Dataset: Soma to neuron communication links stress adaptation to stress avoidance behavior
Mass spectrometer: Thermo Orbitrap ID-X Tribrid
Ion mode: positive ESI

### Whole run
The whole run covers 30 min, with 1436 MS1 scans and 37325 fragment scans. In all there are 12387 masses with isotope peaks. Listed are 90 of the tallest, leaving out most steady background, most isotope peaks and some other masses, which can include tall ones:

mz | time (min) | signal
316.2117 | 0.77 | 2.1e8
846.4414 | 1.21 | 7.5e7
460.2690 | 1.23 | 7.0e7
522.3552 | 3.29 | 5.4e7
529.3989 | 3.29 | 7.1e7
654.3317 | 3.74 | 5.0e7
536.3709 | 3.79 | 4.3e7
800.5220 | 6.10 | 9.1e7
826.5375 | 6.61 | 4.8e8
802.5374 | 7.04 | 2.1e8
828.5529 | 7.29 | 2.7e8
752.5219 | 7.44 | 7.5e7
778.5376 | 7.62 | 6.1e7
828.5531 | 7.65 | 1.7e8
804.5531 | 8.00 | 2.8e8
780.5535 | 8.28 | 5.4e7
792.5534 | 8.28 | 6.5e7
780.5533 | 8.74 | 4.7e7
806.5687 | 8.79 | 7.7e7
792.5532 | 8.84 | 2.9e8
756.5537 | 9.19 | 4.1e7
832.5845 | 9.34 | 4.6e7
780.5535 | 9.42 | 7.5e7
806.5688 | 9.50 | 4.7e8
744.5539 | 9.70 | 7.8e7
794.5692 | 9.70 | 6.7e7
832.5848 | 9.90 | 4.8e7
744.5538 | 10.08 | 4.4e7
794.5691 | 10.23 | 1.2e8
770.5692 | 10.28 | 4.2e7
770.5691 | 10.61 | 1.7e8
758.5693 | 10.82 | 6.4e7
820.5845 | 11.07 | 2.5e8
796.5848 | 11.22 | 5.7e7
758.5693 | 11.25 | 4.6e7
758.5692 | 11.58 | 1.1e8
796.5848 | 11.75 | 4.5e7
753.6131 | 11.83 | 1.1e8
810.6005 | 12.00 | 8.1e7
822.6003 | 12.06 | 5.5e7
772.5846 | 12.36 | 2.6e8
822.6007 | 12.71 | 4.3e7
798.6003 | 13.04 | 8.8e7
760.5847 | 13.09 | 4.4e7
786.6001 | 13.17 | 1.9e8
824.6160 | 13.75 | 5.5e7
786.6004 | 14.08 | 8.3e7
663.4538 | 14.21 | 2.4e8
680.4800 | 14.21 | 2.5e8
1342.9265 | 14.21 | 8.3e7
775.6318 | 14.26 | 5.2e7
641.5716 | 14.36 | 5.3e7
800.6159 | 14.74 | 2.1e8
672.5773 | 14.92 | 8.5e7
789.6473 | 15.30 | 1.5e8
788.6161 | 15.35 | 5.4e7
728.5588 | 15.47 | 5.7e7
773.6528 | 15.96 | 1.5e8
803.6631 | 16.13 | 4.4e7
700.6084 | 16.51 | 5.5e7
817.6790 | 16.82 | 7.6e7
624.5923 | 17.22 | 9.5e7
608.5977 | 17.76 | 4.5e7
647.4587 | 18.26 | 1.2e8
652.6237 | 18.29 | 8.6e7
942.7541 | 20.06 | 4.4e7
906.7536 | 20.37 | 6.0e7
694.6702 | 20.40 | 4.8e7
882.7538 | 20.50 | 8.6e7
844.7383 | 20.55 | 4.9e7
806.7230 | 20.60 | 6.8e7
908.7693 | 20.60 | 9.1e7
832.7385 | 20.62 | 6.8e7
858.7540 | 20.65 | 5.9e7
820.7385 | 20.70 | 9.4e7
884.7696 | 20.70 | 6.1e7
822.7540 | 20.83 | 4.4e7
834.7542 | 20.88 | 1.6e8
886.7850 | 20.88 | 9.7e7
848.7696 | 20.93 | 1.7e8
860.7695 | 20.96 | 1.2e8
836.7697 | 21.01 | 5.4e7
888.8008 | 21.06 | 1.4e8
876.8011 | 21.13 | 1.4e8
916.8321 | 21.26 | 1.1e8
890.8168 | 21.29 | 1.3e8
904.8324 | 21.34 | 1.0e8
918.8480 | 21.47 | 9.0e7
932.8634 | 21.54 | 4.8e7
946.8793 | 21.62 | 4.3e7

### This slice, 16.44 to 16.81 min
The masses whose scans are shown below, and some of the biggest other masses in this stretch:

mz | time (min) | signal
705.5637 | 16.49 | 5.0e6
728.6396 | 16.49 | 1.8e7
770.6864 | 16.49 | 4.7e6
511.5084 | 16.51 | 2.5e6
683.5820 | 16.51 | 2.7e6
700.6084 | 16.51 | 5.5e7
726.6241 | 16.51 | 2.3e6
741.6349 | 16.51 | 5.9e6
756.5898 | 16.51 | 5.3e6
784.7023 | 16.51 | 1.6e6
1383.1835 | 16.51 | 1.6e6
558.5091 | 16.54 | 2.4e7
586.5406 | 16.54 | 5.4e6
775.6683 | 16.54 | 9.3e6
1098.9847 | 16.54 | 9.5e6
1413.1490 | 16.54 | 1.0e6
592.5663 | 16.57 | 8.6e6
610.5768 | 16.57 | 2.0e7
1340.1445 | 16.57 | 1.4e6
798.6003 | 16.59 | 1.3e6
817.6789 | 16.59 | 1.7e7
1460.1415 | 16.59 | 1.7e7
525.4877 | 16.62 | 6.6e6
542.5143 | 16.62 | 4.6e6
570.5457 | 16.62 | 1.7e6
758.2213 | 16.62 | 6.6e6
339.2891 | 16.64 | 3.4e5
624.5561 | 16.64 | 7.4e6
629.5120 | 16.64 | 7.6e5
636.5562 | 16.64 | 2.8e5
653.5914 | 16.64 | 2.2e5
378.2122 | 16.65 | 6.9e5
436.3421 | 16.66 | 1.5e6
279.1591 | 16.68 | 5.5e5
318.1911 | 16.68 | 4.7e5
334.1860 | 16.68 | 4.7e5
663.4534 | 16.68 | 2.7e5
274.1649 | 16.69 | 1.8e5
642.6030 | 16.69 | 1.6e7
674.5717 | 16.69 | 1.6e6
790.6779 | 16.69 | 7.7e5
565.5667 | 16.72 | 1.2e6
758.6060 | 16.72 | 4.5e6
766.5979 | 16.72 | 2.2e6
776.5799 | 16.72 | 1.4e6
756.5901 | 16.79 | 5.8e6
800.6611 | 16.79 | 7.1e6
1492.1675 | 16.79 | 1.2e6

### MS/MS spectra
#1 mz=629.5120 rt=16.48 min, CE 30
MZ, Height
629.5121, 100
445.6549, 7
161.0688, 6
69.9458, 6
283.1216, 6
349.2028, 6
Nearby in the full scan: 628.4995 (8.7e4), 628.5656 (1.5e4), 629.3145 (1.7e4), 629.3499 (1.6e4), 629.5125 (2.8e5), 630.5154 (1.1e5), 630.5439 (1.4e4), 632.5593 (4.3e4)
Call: The ion is C38H70NaO5+. Another ion of the same compound would help confirm this.

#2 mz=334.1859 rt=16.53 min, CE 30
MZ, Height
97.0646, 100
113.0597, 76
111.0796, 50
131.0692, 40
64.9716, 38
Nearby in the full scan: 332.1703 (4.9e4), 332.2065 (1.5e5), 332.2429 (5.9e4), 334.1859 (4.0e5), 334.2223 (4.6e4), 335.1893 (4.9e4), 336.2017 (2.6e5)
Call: Ion C15H28NO7+, likely [M+NH4]+ of C15H24O7; structure open. This scan alone may not settle the call.
Annotated peaks:
  97.0646: C6H9O+
  111.0796: C7H11O+
  113.0597: C6H9O2+
  131.0692: C6H11O3+

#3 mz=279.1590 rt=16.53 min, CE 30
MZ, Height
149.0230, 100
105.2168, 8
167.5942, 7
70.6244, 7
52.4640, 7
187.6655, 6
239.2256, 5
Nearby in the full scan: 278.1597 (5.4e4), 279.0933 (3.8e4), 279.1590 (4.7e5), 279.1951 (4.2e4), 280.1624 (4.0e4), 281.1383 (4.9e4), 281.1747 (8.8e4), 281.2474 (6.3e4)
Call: The ion is C16H23O4+. Class: Benzene and substituted derivatives. This scan alone may not settle the call.
Annotated peaks:
  149.0230: C8H5O3+
Ranked candidates for C16H22O4 [M+H]+:
  23% Dibutyl phthalate, CCCCOC(=O)c1ccccc1C(=O)OCCCC
  4% Diisobutyl phthalate, CC(C)COC(=O)c1ccccc1C(=O)OCC(C)C
  3% Octyl hydrogen phthalate, CCCCCCCCOC(=O)c1ccccc1C(=O)O
  70% not listed

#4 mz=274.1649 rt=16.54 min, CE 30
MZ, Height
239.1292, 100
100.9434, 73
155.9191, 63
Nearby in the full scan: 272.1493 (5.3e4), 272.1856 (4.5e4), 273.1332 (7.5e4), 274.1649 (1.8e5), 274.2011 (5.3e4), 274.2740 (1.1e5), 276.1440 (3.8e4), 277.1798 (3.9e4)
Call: The ion is C13H24NO5+. This scan alone may not settle the call.

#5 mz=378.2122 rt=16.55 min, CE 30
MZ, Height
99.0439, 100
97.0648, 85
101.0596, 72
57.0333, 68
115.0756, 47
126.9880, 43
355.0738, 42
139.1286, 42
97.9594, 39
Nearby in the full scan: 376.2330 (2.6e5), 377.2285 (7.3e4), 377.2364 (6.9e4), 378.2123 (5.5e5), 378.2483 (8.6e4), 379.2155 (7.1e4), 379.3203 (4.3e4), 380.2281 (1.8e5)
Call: The ion is C17H32NO8+. This scan alone may not settle the call.
Annotated peaks:
  57.0333: C3H5O+
  97.0648: C6H9O+
  99.0439: C5H7O2+
  101.0596: C5H9O2+
  115.0756: C6H11O2+

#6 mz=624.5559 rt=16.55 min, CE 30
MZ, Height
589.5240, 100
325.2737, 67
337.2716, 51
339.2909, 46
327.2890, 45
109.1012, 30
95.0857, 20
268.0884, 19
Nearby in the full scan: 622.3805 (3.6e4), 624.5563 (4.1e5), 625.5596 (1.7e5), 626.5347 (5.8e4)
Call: The ion is C38H74NO5+.
Annotated peaks:
  95.0857: C7H11+
  109.1012: C8H13+
  325.2737: C20H37O3+
  327.2890: C20H39O3+
  339.2909: C24H37N+•

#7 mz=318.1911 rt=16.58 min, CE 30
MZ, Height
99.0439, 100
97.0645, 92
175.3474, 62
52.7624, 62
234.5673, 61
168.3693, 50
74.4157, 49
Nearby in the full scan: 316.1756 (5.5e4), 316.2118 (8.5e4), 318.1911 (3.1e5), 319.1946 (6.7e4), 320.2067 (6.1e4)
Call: Ion formula probably C15H28NO6+. This scan alone may not settle the call. Much of the strong signal is not assigned to this ion.

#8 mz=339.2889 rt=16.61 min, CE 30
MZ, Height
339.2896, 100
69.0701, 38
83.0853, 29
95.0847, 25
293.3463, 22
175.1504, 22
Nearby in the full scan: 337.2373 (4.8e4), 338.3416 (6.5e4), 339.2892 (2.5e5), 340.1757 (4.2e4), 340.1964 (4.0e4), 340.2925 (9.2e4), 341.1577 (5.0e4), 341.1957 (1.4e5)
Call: Ion formula probably C21H39O3+. May be an in-source fragment.
Annotated peaks:
  69.0701: C5H9+
  83.0853: C6H11+
  95.0847: C7H11+
  339.2896: C21H39O3+ precursor

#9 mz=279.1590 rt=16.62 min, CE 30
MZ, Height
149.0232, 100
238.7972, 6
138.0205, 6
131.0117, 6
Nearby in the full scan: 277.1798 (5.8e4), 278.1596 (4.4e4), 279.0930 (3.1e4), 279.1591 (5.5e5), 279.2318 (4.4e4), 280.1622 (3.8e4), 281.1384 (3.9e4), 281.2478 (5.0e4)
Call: Ion formula probably C16H23O4+. Class: Benzene and substituted derivatives.
Annotated peaks:
  149.0232: C8H5O3+
Ranked candidates for C16H22O4 [M+H]+:
  26% Dibutyl phthalate, CCCCOC(=O)c1ccccc1C(=O)OCCCC
  5% Diisobutyl phthalate, CC(C)COC(=O)c1ccccc1C(=O)OCC(C)C
  4% Octyl hydrogen phthalate, CCCCCCCCOC(=O)c1ccccc1C(=O)O
  3% MEHP, CCCCC(CC)COC(=O)c1ccccc1C(=O)O
  62% not listed

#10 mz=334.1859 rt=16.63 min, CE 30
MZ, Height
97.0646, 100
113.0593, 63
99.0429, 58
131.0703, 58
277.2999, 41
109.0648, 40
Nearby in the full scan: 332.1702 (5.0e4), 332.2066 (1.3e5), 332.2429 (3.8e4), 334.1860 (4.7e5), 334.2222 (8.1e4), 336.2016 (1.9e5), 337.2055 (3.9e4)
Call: Ion C15H28NO7+, likely [M+NH4]+ of C15H24O7; structure open. This scan alone may not settle the call.
Annotated peaks:
  97.0646: C6H9O+
  99.0429: C5H7O2+
  109.0648: C7H9O+
  113.0593: C6H9O2+
  131.0703: C6H11O3+

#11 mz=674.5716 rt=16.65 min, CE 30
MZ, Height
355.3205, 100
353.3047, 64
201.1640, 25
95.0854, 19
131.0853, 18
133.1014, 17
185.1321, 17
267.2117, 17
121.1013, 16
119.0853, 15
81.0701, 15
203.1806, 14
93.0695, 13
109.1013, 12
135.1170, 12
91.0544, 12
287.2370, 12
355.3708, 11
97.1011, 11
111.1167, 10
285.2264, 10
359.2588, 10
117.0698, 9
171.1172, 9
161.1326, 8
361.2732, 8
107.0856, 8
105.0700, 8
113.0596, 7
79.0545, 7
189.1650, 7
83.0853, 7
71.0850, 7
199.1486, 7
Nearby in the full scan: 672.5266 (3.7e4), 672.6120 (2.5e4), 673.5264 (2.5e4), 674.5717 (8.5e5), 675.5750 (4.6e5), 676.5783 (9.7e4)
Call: Ion formula probably C42H76NO5+.
Annotated peaks:
  71.0850: C5H11+
  79.0545: C6H7+
  81.0701: C6H9+
  83.0853: C6H11+
  91.0544: C7H7+
  93.0695: C7H9+
  95.0854: C7H11+
  97.1011: C7H13+
  105.0700: C8H9+
  107.0856: C8H11+
  109.1013: C8H13+
  111.1167: C8H15+
  113.0596: C6H9O2+
  117.0698: C9H9+
  119.0853: C9H11+
  121.1013: C9H13+
  131.0853: C10H11+
  133.1014: C10H13+
  135.1170: C10H15+
  161.1326: C12H17+
  171.1172: C13H15+
  185.1321: C14H17+
  199.1486: C15H19+
  201.1640: C15H21+
  287.2370: C20H31O+
  353.3047: C22H41O3+
  355.3205: C22H43O3+
  361.2732: C23H37O3+

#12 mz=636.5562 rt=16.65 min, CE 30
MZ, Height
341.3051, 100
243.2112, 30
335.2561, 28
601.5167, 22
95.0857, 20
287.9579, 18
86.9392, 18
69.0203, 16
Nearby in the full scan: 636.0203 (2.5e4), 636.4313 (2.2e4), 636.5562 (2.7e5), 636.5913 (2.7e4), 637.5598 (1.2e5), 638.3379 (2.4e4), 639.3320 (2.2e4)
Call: Fragments are those of a diacylglycerol. Mass fits DG 18:0_18:3, C39H70O5, as [M+NH4]+.
Annotated peaks:
  95.0857: C7H11+
  243.2112: C18H27+
  341.3051: C21H41O3+
  601.5167: C39H69O4+

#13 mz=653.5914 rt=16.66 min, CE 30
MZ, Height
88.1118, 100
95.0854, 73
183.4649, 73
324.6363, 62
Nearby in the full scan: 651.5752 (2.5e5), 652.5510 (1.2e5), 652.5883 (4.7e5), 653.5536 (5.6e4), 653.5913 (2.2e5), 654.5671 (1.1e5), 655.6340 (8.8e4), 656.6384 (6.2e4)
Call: Ion formula probably C40H78NO5+. What was isolated is the M+1 isotope of that ion.

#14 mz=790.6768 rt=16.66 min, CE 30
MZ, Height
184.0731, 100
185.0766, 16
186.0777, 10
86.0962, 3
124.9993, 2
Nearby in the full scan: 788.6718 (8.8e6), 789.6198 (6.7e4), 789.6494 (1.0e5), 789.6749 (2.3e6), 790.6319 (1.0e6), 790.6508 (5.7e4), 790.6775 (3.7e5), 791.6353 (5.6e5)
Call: Ion formula probably C44H93N3O6P+. Another ion of the same compound would help confirm this. The spectrum may be mixed.
Annotated peaks:
  184.0731: C5H15NO4P+

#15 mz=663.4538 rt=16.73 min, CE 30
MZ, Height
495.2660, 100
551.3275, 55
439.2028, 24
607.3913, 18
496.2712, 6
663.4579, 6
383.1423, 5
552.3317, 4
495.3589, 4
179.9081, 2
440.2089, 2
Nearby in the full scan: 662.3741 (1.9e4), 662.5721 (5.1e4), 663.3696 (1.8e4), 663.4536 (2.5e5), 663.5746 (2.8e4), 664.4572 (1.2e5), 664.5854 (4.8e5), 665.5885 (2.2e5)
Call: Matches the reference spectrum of Tris(2,4-di-tert-butylphenyl)phosphate. Formula C42H63O4P, ion [M+H]+, structure CC(C)(C)c1ccc(OP(=O)(Oc2ccc(C(C)(C)C)cc2C(C)(C)C)Oc2ccc(C(C)(C)C)cc2C(C)(C)C)c(C(C)(C)C)c1.
Annotated peaks:
  439.2028: C26H32O4P+
  495.2660: C30H40O4P+
  551.3275: C34H48O4P+
  607.3913: C38H56O4P+
  663.4579: C42H64O4P+ precursor

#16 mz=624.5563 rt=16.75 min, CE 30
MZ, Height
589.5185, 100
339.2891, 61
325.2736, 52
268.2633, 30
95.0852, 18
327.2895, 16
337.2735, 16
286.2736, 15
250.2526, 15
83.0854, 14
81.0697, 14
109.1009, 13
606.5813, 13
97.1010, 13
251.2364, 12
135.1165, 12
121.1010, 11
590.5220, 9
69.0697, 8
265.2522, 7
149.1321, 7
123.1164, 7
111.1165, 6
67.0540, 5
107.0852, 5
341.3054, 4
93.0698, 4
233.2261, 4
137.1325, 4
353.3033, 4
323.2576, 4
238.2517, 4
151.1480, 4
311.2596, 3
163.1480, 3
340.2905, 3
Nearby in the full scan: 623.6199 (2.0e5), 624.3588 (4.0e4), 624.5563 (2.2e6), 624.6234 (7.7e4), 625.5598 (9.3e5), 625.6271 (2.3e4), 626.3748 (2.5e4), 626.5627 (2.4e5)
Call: The ion is C38H74NO5+. Class: Glycerolipids.
Annotated peaks:
  67.0540: C5H7+
  69.0697: C5H9+
  81.0697: C6H9+
  83.0854: C6H11+
  93.0698: C7H9+
  95.0852: C7H11+
  97.1010: C7H13+
  107.0852: C8H11+
  109.1009: C8H13+
  111.1165: C8H15+
  121.1010: C9H13+
  123.1164: C9H15+
  135.1165: C10H15+
  137.1325: C10H17+
  149.1321: C11H17+
  233.2261: C17H29+
  250.2526: C17H32N+
  251.2364: C17H31O+
  265.2522: C18H33O+
  268.2633: C17H34NO+
  286.2736: C17H36NO2+
  323.2576: C20H35O3+
  325.2736: C20H37O3+
  327.2895: C20H39O3+
  337.2735: C21H37O3+
  339.2891: C21H39O3+
  341.3054: C21H41O3+
  589.5185: C38H69O4+

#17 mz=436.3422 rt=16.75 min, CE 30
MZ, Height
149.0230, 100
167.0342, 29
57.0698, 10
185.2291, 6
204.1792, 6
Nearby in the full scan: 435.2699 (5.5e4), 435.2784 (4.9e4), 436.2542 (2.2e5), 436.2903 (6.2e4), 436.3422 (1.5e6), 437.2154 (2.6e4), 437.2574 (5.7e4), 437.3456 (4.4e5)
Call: Ion C26H46NO4+, likely [M+NH4]+ of C26H42O4; structure open. Class: Benzene and substituted derivatives.
Annotated peaks:
  57.0698: C4H9+
  149.0230: C8H5O3+
  167.0342: C8H7O4+
Ranked candidates for C26H42O4 [M+NH4]+:
  10% Dinonyl phthalate, CCCCCCCCCOC(=O)c1ccccc1C(=O)OCCCCCCCCC
  5% bis(2-ethylheptyl) benzene-1,2-dicarboxylate, CCCCCC(CC)COC(=O)c1ccccc1C(=O)OCC(CC)CCCCC
  5% Di(2,6-dimethyl-4-heptyl) phthalate, CC(C)CC(CC(C)C)OC(=O)c1ccccc1C(=O)OC(CC(C)C)CC(C)C
  4% dinonan-2-yl benzene-1,3-dicarboxylate, CCCCCCCC(C)OC(=O)c1cccc(C(=O)OC(C)CCCCCCC)c1
  76% not listed

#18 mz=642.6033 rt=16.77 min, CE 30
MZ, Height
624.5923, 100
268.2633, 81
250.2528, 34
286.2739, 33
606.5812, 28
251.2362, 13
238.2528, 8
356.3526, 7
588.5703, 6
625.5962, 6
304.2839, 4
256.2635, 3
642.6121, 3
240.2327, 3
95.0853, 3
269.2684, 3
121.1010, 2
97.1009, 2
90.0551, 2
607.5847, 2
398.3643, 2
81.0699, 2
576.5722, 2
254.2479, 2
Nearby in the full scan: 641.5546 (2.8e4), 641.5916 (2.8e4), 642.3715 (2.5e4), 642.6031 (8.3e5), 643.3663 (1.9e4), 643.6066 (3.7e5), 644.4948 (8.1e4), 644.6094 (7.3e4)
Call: Lipid Cer 39:0;O4 (C39H79NO5, [M+H]+); chains and positions are not fixed.
Annotated peaks:
  238.2528: C16H32N+
  250.2528: C17H32N+
  251.2362: C17H31O+
  268.2633: C17H34NO+
  286.2739: C17H36NO2+
  304.2839: C17H38NO3+
  356.3526: C22H46NO2+
  588.5703: C39H74NO2+
  606.5812: C39H76NO3+
  624.5923: C39H78NO4+

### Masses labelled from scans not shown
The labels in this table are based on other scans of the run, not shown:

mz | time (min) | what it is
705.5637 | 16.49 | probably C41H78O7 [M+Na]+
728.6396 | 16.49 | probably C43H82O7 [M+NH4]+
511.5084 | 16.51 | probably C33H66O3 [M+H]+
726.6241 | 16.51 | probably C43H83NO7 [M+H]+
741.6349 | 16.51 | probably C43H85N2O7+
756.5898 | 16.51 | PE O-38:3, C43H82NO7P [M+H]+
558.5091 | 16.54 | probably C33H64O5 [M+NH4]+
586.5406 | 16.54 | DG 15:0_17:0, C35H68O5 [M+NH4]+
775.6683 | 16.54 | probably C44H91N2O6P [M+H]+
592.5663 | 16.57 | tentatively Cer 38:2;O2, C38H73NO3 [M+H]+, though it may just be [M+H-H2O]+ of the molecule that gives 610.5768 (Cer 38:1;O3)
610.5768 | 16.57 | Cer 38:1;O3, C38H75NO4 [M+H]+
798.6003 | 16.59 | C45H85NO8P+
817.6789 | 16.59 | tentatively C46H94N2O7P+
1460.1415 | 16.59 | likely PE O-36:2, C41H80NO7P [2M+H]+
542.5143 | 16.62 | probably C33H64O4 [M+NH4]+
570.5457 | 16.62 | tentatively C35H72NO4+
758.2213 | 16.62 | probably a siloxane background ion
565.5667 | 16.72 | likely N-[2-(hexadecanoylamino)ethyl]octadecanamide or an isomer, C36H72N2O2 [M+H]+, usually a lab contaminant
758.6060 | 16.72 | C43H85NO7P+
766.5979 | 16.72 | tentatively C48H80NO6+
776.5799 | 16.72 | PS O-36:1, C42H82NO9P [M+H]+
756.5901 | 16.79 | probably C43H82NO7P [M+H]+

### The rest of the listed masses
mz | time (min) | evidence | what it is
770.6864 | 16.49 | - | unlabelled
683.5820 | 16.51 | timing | probably [M+H]+ of the molecule that gives 705.5637 (C41H78O7)
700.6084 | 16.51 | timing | probably [M+NH4]+ of the molecule that gives 705.5637 (C41H78O7)
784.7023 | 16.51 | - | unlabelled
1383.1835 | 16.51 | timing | probably [2M+NH4]+ of the molecule that gives 705.5637 (C41H78O7)
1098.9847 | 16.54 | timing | probably [2M+NH4]+ of the molecule that gives 558.5091 (C33H64O5)
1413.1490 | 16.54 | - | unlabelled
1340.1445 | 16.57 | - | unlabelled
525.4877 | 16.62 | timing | probably [M+H]+ of the molecule that gives 542.5143 (C33H64O4)
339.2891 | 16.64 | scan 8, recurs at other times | tentatively C21H39O3+ (perhaps background, or a peak's tail)
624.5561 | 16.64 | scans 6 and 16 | C38H74NO5+
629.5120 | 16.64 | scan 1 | probably C38H70NaO5+
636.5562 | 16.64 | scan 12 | DG 18:0_18:3, C39H70O5 [M+NH4]+
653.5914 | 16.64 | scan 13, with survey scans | probably an isotope peak of 652.5883
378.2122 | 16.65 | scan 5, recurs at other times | probably C17H32NO8+ (perhaps background, or a peak's tail)
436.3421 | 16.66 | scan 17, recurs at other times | probably C26H42O4 [M+NH4]+ (perhaps background, or a peak's tail)
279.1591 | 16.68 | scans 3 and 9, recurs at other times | probably C16H23O4+ (perhaps background, or a peak's tail)
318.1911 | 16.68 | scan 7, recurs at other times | tentatively C15H28NO6+ (the spectrum may be mixed) (perhaps background, or a peak's tail)
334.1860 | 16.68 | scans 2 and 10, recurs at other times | probably C15H24O7 [M+NH4]+ (perhaps background, or a peak's tail)
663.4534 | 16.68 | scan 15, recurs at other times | putatively Tris(2,4-di-tert-butylphenyl)phosphate, C42H63O4P [M+H]+, usually a lab contaminant (perhaps background, or a peak's tail)
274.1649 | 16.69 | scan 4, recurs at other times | probably C13H24NO5+ (perhaps background, or a peak's tail)
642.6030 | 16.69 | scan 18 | Cer 39:0;O4, C39H79NO5 [M+H]+
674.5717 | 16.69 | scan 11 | tentatively C42H76NO5+
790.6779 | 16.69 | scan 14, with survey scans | probably an isotope peak of 787.6683, and not the ion that its scan alone suggests
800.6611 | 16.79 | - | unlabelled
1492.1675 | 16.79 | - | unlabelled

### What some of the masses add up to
- At 16.49 min, 4 masses probably come from one molecule, C41H78O7: 705.5637 [M+Na]+, 683.5820 [M+H]+, 700.6084 [M+NH4]+ and 1383.1835 [2M+NH4]+.
- At 16.54 min, 2 masses probably come from one molecule, C33H64O5: 558.5091 [M+NH4]+ and 1098.9847 [2M+NH4]+.
- At 16.62 min, 2 masses probably come from one molecule, C33H64O4: 542.5143 [M+NH4]+ and 525.4877 [M+H]+.